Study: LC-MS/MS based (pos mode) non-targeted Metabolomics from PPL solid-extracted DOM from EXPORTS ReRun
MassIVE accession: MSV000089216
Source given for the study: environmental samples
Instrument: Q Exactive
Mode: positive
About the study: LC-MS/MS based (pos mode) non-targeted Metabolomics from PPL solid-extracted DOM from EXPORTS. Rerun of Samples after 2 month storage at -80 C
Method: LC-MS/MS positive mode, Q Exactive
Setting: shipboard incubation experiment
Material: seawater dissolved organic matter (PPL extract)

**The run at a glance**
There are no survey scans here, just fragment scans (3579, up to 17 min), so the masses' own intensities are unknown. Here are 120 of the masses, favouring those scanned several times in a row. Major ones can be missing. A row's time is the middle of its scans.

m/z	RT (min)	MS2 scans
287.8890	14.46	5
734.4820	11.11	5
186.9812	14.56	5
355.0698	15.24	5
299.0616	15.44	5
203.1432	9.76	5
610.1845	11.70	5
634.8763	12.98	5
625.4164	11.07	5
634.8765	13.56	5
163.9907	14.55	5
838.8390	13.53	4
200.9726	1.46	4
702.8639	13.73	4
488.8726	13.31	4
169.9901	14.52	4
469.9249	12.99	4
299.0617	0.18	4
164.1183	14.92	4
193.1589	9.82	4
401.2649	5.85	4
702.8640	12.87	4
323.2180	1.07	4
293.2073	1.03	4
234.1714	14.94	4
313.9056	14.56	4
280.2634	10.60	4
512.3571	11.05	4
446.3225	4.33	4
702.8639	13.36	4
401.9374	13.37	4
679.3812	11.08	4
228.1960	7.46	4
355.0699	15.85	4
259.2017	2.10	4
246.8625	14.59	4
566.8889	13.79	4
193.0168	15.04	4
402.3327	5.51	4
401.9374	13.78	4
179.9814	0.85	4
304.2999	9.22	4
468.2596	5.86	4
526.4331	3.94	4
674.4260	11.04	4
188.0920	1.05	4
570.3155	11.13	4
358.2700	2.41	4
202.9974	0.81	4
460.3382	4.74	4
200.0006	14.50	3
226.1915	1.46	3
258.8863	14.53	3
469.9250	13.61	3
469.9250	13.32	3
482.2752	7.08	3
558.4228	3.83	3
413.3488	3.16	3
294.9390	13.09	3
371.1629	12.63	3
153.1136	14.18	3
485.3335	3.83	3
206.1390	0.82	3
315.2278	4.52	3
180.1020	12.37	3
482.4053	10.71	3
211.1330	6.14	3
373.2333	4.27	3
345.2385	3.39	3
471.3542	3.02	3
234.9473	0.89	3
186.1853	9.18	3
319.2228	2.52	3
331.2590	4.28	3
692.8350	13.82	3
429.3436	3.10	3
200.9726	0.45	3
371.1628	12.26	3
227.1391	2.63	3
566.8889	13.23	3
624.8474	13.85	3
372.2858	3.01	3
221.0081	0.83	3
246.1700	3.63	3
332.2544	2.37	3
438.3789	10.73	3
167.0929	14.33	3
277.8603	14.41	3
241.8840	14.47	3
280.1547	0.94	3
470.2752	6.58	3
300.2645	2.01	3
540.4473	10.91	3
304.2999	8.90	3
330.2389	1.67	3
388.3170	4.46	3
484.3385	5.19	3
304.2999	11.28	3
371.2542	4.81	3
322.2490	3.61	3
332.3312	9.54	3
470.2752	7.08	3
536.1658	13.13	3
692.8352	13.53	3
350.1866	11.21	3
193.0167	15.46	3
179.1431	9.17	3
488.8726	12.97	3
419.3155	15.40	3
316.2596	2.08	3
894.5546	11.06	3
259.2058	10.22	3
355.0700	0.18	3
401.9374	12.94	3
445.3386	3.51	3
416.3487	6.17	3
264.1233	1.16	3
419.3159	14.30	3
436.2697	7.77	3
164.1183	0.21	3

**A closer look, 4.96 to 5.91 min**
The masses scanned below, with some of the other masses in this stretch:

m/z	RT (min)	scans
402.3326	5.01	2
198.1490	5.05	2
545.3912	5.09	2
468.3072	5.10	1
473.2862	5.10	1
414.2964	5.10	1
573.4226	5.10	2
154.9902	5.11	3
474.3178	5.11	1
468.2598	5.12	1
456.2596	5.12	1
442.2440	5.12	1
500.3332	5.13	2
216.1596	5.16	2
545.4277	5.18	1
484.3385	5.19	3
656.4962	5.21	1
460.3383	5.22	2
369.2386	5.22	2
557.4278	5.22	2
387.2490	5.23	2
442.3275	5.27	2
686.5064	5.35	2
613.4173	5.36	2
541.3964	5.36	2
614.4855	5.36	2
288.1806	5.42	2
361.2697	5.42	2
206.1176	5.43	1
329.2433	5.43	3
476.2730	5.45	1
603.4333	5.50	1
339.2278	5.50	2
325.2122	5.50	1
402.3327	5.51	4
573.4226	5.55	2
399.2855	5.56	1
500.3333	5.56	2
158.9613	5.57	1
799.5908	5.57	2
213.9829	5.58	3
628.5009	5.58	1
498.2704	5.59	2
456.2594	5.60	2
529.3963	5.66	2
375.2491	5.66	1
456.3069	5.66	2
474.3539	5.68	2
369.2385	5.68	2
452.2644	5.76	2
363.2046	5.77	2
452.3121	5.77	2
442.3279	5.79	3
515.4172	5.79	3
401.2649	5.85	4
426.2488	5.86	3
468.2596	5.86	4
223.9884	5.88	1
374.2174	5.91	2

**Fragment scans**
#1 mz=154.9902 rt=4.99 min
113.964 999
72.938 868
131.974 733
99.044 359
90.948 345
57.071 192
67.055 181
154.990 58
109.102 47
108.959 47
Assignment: Reads as inorganic or metal-containing ion. Confidence 0.80.

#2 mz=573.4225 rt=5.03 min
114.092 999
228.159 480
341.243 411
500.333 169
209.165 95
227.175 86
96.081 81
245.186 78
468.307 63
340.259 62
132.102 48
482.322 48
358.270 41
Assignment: Ion C29H57N4O7+, likely [M+NH4]+ of C29H53N3O7; structure open. This scan alone may not settle the call. Confidence 0.79.
Ranked candidates for C29H53N3O7 [M+NH4]+:
COC(=O)CCCCCNC(=O)CCCCCNC(=O)CCCCCNC(=O)CCCCC(=O)OC(C)(C)C (in silico), p=11%
something else, p=89%
Fragment ions:
96.081 = C6H10N+
114.092 = C6H12NO+
132.102 = C6H14NO2+
209.165 = C12H21N2O+
227.175 = C12H23N2O2+
228.159 = C12H22NO3+
245.186 = C12H25N2O3+
341.243 = C18H33N2O4+
358.270 = C18H36N3O4+
500.333 = C25H46N3O7+ (C4H11N lost)

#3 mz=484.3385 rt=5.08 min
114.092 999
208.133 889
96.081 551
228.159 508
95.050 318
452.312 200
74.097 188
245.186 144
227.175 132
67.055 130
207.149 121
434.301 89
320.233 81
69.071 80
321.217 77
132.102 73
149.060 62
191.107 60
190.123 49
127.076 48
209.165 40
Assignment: Ion C25H46N3O6+, likely [M+H]+ of C25H45N3O6; structure open. Confidence 0.85.
Fragment ions:
67.055 = C5H7+
69.071 = C5H9+
74.097 = C4H12N+
95.050 = C6H7O+
96.081 = C6H10N+
114.092 = C6H12NO+
127.076 = C7H11O2+
132.102 = C6H14NO2+
149.060 = C9H9O2+
190.123 = C12H16NO+
191.107 = C12H15O2+
207.149 = C12H19N2O+
208.133 = C12H18NO2+
209.165 = C12H21N2O+
227.175 = C12H23N2O2+
228.159 = C12H22NO3+
245.186 = C12H25N2O3+
320.233 = C18H30N3O2+
434.301 = C24H40N3O4+
452.312 = C24H42N3O5+ (CH4O lost)

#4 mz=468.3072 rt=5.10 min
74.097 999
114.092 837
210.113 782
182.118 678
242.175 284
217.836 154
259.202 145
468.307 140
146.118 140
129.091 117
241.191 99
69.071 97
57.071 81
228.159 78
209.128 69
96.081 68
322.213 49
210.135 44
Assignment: Ion C24H42N3O6+, likely [M+H]+ of C24H41N3O6; structure open. Confidence 0.81. Class: Carboxylic acids and derivatives.
Ranked candidates for C24H41N3O6 [M+H]+:
COC(=O)CCCCCNC(=O)CCCCCNC(=O)CCCCCN1C(=O)CC(C)C1=O (in silico), p=14%
something else, p=86%
Fragment ions:
57.071 = C4H9+
69.071 = C5H9+
74.097 = C4H12N+
96.081 = C6H10N+
114.092 = C6H12NO+
129.091 = C7H13O2+
146.118 = C7H16NO2+
182.118 = C10H16NO2+
209.128 = C11H17N2O2+
210.113 = C11H16NO3+
210.135 = C8H20NO5+
228.159 = C12H22NO3+
241.191 = C13H25N2O2+
242.175 = C13H24NO3+
259.202 = C13H27N2O3+
322.213 = C17H28N3O3+
468.307 = C24H42N3O6+ (precursor)

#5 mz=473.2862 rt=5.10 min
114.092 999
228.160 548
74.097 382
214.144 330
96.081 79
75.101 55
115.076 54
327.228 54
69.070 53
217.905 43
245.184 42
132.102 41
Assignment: Tentative formulas, best first: C23H41N2O8+ 0.57. Under C23H41N2O8+: peaks explained: 327.228 C17H31N2O4+, 228.160 C12H22NO3+, 214.144 C11H20NO3+, 132.102 C6H14NO2+, 115.076 C6H11O2+, 114.092 C6H12NO+, 96.081 C6H10N+, 74.097 C4H12N+, 69.070 C5H9+. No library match.

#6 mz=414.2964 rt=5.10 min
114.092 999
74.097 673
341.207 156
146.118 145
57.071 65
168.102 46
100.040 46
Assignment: Ion C21H40N3O5+, likely [M+H]+ of C21H39N3O5; structure open. Confidence 0.77.
Fragment ions:
57.071 = C4H9+
74.097 = C4H12N+
100.040 = C4H6NO2+
114.092 = C6H12NO+
146.118 = C7H16NO2+
168.102 = C9H14NO2+

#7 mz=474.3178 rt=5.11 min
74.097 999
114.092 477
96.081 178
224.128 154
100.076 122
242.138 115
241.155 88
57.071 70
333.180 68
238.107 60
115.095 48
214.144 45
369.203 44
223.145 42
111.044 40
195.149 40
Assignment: Fragments with one fitting formula: 114.092 C6H12NO+, 100.076 C5H10NO+, 96.081 C6H10N+, 74.097 C4H12N+. Tentative formulas, best first: C23H44N3O7+ 0.13. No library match.

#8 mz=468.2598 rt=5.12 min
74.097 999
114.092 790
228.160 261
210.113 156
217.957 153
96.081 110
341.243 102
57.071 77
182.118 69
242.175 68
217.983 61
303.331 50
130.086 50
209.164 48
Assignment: Fragments with one fitting formula: 114.092 C6H12NO+, 96.081 C6H10N+, 74.097 C4H12N+. No formula scored well. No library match.

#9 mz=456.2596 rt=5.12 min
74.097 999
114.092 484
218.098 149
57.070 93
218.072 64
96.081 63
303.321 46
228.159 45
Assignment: Fragments with one fitting formula: 114.092 C6H12NO+, 96.081 C6H10N+, 74.097 C4H12N+, 57.070 C4H9+. No formula scored well. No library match.

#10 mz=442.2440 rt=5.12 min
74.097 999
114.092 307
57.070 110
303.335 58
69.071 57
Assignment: Tentative formulas, best first: C22H36NO8+ 0.61. Under C22H36NO8+: fragments: 69.071 C5H9+, 57.070 C4H9+. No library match.

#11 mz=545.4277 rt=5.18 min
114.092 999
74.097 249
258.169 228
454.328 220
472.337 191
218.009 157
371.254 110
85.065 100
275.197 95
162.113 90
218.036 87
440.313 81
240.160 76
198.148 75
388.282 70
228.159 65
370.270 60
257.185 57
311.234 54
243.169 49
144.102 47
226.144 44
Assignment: Fragments with one fitting formula: 162.113 C7H16NO3+, 114.092 C6H12NO+, 85.065 C5H9O+, 74.097 C4H12N+. No formula scored well. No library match.

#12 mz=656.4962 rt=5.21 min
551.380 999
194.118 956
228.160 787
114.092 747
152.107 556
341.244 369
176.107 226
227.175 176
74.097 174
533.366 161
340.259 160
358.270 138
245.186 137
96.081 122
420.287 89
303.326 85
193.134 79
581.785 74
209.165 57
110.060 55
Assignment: Fragments with one fitting formula: 152.107 C9H14NO+, 114.092 C6H12NO+, 110.060 C6H8NO+, 96.081 C6H10N+, 74.097 C4H12N+. No formula scored well. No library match.

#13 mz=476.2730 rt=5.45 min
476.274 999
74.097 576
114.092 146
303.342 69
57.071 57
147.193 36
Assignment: Best ion formula, uncertain: C23H39N3NaO6+. Another ion of the same compound would help confirm this. Confidence 0.72.
Fragment ions:
57.071 = C4H9+
74.097 = C4H12N+
114.092 = C6H12NO+
476.274 = C23H39N3NaO6+ (precursor)

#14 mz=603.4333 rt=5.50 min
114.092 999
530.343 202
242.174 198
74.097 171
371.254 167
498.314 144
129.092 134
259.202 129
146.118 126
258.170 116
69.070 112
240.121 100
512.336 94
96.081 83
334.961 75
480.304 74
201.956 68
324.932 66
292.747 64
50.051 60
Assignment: Fragments with one fitting formula: 146.118 C7H16NO2+, 129.092 C7H13O2+, 114.092 C6H12NO+, 96.081 C6H10N+, 74.097 C4H12N+, 69.070 C5H9+. No formula scored well. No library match.

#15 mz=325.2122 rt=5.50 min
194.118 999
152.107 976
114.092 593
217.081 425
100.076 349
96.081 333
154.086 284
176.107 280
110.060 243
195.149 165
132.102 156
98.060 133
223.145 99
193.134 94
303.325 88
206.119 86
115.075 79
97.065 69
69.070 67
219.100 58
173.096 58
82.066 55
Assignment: Ion C17H29N2O4+, likely [M+H]+ of C17H28N2O4; structure open. Confidence 0.79.
Ranked candidates for C17H28N2O4 [M+H]+:
C#CCCC(=O)NCCCCCC(=O)NCCCCCC(=O)O (in silico), p=10%
something else, p=90%
Fragment ions:
69.070 = C5H9+
82.066 = C5H8N+
96.081 = C6H10N+
97.065 = C6H9O+
98.060 = C5H8NO+
100.076 = C5H10NO+
110.060 = C6H8NO+
114.092 = C6H12NO+
115.075 = C6H11O2+
132.102 = C6H14NO2+
152.107 = C9H14NO+
154.086 = C8H12NO2+
173.096 = C12H13O+
176.107 = C11H14NO+
193.134 = C11H17N2O+
194.118 = C11H16NO2+
195.149 = C11H19N2O+
206.119 = C12H16NO2+
223.145 = C12H19N2O2+

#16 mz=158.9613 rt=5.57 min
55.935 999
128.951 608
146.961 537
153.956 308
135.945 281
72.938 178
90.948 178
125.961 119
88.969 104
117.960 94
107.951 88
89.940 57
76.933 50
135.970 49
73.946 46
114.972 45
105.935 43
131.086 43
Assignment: Reads as salt cluster ion. Confidence 0.80.

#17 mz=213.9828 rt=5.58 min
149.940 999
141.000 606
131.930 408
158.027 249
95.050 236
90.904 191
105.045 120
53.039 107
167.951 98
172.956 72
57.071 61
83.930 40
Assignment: No formula scored well. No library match.

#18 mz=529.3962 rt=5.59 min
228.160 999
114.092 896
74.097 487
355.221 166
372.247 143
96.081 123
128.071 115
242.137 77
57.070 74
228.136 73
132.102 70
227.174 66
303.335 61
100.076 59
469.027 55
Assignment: Fragments with one fitting formula: 128.071 C6H10NO2+, 114.092 C6H12NO+, 100.076 C5H10NO+, 96.081 C6H10N+, 74.097 C4H12N+, 57.070 C4H9+. Tentative formulas, best first: C27H53N4O6+ 0.12. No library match.

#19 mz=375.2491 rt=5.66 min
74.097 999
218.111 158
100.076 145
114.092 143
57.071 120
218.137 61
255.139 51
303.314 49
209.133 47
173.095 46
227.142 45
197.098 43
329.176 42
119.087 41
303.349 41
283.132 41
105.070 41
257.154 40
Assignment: Best ion formula, uncertain: C18H35N2O6+. Confidence 0.59.
Fragment ions:
57.071 = C4H9+
74.097 = C4H12N+
100.076 = C5H10NO+
105.070 = C8H9+
114.092 = C6H12NO+
119.087 = C9H11+
257.154 = C17H21O2+

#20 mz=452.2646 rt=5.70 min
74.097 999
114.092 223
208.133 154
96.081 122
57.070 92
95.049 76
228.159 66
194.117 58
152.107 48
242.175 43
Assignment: Fragments with one fitting formula: 114.092 C6H12NO+, 96.081 C6H10N+, 95.049 C6H7O+, 74.097 C4H12N+, 57.070 C4H9+. No formula scored well. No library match.

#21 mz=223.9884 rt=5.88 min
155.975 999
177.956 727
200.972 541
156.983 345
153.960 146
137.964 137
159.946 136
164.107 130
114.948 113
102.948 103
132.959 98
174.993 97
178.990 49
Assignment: Reads as inorganic or metal-containing ion. Confidence 0.80.

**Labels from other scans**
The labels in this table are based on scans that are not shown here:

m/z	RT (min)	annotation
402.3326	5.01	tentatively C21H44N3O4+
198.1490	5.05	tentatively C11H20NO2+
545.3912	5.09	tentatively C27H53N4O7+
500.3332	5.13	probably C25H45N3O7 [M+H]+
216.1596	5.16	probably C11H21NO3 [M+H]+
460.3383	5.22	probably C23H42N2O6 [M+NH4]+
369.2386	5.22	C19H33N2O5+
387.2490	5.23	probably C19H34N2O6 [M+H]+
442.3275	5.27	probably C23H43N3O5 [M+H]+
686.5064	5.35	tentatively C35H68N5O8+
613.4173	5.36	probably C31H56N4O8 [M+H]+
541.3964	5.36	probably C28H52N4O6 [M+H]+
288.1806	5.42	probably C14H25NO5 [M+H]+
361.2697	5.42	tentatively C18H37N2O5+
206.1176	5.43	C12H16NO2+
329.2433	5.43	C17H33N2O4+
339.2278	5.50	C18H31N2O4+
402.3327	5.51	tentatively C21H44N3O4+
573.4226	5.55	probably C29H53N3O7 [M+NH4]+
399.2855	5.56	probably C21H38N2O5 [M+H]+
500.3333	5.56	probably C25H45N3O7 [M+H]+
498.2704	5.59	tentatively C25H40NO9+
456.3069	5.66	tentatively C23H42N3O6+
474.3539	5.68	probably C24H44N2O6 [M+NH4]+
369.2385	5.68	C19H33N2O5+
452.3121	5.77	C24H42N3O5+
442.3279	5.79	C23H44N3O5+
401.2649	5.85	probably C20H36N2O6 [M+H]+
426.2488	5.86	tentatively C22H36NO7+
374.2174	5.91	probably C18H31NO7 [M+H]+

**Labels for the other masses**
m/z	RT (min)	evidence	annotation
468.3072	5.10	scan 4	probably C24H41N3O6 [M+H]+
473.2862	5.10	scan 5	unlabelled
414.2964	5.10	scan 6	probably C21H39N3O5 [M+H]+
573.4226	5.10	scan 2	probably C29H53N3O7 [M+NH4]+
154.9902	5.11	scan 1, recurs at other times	probably an inorganic or metal-containing ion (perhaps background, or a peak's tail)
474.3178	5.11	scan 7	unlabelled
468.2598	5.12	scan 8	unlabelled
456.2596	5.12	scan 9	unlabelled
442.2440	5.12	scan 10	unlabelled
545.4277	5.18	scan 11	unlabelled
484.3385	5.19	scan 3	probably C25H45N3O6 [M+H]+
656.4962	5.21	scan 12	unlabelled
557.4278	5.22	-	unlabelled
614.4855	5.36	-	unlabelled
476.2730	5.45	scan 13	tentatively C23H39N3NaO6+
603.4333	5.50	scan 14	unlabelled
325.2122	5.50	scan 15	probably C17H28N2O4 [M+H]+
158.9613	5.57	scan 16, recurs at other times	probably a salt cluster ion (perhaps background, or a peak's tail)
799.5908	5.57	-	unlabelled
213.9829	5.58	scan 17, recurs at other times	unlabelled (perhaps background, or a peak's tail)
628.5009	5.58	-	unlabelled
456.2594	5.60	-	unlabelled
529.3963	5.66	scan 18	unlabelled
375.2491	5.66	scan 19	tentatively C18H35N2O6+
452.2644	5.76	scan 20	unlabelled
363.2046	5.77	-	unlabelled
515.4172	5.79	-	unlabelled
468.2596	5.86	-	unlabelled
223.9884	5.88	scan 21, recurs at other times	probably an inorganic or metal-containing ion (perhaps background, or a peak's tail)